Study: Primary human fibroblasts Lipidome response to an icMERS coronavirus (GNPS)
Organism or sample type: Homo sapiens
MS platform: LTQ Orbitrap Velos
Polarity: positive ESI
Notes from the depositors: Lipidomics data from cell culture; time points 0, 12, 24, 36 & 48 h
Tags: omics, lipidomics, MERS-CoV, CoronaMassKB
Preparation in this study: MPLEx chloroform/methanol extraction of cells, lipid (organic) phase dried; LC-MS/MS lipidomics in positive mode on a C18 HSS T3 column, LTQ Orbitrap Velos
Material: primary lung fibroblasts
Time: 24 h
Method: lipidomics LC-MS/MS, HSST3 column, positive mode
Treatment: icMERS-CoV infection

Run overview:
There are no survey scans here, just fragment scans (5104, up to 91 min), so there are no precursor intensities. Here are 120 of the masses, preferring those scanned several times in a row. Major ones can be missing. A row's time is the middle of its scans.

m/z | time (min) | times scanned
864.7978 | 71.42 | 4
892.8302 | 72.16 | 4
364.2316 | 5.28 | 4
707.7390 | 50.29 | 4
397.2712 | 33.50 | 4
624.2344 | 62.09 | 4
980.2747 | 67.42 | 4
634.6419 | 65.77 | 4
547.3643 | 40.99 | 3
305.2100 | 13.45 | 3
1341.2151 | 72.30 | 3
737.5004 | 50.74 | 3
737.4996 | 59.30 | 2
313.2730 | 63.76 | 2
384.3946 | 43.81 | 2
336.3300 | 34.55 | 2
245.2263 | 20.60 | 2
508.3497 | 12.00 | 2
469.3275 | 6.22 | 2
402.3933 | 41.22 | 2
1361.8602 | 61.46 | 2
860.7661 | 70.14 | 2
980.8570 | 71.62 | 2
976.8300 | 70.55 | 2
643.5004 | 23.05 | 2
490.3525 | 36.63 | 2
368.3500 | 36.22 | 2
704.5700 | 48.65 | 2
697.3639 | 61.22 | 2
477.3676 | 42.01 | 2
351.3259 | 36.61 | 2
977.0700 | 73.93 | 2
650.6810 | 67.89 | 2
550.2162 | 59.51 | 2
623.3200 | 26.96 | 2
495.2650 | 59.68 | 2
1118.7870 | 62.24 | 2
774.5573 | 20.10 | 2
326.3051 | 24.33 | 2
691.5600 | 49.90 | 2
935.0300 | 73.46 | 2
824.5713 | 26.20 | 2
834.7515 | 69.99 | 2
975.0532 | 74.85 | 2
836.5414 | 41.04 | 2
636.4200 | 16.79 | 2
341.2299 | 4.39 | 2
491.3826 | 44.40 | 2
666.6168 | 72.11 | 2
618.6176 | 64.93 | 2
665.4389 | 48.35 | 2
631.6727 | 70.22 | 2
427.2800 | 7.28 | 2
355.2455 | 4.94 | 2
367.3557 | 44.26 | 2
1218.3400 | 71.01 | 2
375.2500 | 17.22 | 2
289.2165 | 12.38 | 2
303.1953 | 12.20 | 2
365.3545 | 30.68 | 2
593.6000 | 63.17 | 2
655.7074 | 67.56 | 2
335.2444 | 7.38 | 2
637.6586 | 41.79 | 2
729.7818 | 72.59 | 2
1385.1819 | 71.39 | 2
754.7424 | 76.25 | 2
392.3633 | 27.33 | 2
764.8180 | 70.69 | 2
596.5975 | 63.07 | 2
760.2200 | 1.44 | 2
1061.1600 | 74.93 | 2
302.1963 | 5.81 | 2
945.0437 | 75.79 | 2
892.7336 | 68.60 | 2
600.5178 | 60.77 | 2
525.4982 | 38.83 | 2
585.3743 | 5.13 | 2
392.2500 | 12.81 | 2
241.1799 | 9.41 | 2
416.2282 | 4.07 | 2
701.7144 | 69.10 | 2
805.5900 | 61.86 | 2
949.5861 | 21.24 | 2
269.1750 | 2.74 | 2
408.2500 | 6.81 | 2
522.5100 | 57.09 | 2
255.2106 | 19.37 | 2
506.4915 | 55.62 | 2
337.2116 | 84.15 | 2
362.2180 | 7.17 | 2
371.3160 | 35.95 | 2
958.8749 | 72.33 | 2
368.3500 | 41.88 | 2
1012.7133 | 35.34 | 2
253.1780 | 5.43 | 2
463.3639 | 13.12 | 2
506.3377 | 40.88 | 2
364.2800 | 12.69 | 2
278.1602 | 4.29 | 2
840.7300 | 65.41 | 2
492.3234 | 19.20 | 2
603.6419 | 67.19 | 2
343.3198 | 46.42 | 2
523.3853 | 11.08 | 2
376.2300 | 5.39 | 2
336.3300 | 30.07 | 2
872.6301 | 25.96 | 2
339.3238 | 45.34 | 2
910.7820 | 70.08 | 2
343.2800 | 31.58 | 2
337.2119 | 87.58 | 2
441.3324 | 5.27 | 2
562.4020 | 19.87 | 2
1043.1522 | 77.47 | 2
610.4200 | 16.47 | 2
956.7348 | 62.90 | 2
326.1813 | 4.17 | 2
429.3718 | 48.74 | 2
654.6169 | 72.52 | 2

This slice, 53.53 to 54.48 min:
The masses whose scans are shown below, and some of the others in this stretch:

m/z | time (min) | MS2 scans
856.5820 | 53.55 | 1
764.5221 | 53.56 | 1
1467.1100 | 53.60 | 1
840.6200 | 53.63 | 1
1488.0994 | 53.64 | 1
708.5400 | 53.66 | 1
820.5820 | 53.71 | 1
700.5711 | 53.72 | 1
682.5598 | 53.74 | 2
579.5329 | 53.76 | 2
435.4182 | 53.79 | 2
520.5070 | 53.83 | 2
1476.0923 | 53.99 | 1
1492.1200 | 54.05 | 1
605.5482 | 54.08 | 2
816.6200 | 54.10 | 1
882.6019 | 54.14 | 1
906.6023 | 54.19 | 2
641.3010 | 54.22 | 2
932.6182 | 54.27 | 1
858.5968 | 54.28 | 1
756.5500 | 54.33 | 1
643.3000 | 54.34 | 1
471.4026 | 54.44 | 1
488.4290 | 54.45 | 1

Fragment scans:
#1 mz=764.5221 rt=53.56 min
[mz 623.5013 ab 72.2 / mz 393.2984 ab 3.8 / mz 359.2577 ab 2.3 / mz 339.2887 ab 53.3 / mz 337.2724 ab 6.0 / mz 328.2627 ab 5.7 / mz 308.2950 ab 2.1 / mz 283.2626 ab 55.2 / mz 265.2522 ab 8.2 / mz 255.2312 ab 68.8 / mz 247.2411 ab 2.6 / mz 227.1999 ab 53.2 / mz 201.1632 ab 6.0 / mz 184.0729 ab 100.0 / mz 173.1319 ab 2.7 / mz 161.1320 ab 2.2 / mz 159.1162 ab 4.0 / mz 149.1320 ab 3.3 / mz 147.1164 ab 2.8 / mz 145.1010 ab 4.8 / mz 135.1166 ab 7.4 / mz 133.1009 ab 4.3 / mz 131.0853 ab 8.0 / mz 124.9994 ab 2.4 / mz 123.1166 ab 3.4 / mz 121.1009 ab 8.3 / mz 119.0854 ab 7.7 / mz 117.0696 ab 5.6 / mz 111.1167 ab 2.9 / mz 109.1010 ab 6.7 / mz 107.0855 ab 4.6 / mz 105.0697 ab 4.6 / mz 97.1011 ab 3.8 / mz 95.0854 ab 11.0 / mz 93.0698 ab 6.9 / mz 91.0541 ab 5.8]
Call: Fragments: 339.2887 C21H39O3+, 283.2626 C18H35O2+, 255.2312 C16H31O2+, 184.0729 C5H15NO4P+. Level 4: C43H75NO8P+.

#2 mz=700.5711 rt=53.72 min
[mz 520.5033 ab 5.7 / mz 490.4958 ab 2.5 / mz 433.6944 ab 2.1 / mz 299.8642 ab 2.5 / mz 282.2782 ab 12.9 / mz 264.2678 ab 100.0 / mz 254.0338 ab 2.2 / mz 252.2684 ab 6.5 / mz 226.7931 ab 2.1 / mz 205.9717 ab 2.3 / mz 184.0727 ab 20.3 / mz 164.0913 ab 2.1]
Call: The fragments point to hexosylceramide: HexCer 18:1;O2/16:0, C40H77NO8, [M+H]+.

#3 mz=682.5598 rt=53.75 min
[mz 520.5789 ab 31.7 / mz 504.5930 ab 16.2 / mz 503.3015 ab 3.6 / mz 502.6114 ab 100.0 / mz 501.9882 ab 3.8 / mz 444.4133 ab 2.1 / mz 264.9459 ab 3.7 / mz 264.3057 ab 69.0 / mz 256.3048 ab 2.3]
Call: The ion is C40H76NO7+. This scan alone may not settle the call. Much of the strong signal is not assigned to this ion.

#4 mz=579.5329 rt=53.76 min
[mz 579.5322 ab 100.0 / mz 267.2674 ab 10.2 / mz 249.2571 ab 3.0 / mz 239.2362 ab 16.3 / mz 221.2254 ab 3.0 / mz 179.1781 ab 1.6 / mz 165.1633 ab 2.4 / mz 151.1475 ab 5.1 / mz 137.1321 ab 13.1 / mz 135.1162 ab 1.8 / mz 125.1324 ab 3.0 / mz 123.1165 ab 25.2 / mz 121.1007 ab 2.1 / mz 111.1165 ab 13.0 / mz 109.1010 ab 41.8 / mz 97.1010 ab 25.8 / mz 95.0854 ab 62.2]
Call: Ion formula probably C37H71O4+.

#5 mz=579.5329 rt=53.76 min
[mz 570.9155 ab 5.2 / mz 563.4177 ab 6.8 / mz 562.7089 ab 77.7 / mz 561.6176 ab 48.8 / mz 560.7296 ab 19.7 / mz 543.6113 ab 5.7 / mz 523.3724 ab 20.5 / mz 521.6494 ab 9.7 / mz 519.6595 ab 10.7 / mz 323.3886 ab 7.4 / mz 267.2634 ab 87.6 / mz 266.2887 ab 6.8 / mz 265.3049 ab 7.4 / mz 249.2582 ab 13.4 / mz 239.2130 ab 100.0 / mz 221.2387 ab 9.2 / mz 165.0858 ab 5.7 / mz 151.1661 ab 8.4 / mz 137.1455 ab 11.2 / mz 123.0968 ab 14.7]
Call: The ion is C37H71O4+. This scan alone may not settle the call.

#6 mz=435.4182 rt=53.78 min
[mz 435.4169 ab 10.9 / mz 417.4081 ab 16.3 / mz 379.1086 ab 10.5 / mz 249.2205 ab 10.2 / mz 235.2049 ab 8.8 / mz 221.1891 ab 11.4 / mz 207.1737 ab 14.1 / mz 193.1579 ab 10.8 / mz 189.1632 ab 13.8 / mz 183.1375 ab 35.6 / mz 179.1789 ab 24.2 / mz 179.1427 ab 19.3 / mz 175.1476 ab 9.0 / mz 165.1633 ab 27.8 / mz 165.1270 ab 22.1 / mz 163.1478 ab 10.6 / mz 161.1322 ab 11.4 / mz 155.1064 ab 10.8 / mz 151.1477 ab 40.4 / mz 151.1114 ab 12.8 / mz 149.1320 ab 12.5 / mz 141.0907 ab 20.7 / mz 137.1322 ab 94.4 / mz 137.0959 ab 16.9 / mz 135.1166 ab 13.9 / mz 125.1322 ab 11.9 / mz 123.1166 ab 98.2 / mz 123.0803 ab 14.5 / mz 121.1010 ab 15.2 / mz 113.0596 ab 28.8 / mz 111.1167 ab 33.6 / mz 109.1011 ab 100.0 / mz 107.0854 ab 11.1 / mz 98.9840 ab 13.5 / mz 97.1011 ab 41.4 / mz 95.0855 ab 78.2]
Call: The ion is C29H55O2+. Estimated probability 0.93.

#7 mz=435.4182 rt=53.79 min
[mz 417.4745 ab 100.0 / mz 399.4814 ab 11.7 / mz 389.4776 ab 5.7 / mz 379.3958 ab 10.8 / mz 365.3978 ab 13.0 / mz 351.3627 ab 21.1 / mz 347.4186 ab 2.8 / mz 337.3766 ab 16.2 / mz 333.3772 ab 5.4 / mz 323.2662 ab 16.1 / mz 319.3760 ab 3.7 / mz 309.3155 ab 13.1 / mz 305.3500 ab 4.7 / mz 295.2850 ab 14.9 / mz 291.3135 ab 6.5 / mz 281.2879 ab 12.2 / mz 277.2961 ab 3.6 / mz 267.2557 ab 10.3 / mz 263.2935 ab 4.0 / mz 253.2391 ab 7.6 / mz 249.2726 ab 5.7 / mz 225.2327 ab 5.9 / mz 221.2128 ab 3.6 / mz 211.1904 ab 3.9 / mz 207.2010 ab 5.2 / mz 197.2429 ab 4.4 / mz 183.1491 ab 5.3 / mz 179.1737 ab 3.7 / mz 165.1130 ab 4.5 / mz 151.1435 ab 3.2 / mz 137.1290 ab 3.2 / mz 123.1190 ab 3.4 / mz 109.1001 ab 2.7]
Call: The ion is C29H55O2+. This scan alone may not settle the call. Much of the strong signal is not assigned to this ion.

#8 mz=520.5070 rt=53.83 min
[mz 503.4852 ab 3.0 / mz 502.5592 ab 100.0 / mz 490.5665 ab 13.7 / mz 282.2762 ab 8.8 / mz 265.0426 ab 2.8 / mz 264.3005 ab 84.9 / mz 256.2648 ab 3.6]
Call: The ion is C34H66NO2+. This scan alone may not settle the call. Much of the strong signal is not assigned to this ion.

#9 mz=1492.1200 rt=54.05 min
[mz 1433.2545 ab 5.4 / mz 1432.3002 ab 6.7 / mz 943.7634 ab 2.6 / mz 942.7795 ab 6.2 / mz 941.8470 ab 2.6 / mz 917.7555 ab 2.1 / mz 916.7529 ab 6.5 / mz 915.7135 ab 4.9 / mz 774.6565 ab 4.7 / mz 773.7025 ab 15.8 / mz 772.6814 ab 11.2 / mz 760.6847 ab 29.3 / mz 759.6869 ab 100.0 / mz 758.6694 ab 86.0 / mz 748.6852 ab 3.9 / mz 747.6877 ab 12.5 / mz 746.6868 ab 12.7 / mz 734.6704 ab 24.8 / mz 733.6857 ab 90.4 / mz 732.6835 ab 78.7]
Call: Ion formula probably C82H161N2O16P2+. This ion alone may not settle the call. Much of the strong signal is not assigned to this ion.

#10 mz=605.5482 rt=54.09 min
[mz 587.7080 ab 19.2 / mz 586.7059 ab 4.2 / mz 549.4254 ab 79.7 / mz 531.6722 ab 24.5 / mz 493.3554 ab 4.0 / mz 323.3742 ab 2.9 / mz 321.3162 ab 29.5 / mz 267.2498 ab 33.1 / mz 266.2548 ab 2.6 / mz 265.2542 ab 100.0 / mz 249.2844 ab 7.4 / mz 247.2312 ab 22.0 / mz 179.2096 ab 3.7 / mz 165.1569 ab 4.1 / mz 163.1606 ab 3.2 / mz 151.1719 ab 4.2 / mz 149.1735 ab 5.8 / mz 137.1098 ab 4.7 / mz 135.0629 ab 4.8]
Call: Peaks explained: 321.3162 C22H41O+, 265.2542 C18H33O+. Ion formula probably C39H73O4+.

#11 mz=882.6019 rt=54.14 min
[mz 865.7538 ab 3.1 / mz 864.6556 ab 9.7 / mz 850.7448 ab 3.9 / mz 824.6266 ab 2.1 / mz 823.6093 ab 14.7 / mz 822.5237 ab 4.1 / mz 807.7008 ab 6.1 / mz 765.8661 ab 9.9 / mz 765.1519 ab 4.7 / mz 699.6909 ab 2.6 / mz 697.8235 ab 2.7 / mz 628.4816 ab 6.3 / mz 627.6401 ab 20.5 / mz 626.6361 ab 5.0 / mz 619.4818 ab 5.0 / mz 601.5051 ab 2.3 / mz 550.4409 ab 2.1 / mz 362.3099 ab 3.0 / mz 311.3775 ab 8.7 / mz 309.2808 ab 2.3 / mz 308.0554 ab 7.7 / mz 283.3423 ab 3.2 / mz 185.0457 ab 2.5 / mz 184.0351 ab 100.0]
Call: Ion formula probably C52H85NO8P+. This scan alone may not settle the call. Estimated probability 0.72.

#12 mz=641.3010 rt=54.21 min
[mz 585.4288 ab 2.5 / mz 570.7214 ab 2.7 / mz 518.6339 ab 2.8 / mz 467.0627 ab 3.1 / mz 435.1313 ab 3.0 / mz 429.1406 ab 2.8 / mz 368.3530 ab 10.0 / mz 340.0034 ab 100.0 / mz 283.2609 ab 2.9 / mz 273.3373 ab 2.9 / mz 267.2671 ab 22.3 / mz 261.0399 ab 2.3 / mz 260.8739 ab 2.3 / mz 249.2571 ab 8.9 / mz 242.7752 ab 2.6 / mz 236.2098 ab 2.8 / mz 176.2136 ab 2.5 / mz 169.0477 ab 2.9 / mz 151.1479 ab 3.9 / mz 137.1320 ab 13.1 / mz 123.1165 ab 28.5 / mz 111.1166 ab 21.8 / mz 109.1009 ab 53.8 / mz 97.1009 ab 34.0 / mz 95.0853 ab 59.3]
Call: Fragments with one fitting formula: 123.1165 C9H15+, 111.1166 C8H15+, 109.1009 C8H13+, 97.1009 C7H13+, 95.0853 C7H11+. No confident formula. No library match.

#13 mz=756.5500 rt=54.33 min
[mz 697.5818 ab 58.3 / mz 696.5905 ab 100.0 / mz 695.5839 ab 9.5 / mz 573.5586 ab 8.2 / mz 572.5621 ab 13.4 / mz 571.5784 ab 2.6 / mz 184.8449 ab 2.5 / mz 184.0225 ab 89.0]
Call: Ion formula probably C42H79NO8P+. This scan alone may not settle the call.

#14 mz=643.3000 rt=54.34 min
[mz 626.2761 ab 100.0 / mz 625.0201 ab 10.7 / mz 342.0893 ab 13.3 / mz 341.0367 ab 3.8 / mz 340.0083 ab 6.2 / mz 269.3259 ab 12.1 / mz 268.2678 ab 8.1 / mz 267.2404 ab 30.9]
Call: Precursor loses NH3 to 626.2761. Candidate ion formulas, none certain: C25H47N4O15+, score 0.35; C28H48N2NaO13+, score 0.30; C37H43N2O8+, score 0.24. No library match.

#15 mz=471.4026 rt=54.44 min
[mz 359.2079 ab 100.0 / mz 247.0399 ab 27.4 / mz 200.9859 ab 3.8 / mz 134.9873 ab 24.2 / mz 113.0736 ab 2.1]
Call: Ion formula probably C28H55O5+. This scan alone may not settle the call. Much of the strong signal is not assigned to this ion.

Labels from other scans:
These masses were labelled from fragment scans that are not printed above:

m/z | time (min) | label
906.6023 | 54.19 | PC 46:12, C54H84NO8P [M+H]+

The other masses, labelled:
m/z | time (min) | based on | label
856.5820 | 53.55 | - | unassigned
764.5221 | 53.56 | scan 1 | C43H75NO8P+
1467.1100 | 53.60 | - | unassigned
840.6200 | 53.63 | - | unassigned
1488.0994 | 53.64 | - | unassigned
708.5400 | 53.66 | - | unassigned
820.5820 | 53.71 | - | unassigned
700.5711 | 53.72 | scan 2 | HexCer 18:1;O2/16:0, C40H77NO8 [M+H]+
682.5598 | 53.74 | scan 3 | probably C40H76NO7+ (the spectrum may be mixed)
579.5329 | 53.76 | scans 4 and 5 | tentatively C37H71O4+
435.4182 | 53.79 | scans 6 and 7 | C29H55O2+
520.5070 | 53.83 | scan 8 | probably C34H66NO2+ (the spectrum may be mixed)
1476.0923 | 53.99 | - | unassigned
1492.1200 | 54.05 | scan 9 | tentatively C82H161N2O16P2+ (the spectrum may be mixed)
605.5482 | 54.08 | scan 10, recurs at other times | tentatively C39H73O4+ (perhaps background, or a peak's tail)
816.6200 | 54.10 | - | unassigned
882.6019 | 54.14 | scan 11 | tentatively C52H85NO8P+
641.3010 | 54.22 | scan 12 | unassigned
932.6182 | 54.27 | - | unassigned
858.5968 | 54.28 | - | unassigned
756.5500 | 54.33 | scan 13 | tentatively C42H79NO8P+
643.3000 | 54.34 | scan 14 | unassigned
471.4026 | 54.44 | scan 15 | tentatively C28H55O5+ (the spectrum may be mixed)
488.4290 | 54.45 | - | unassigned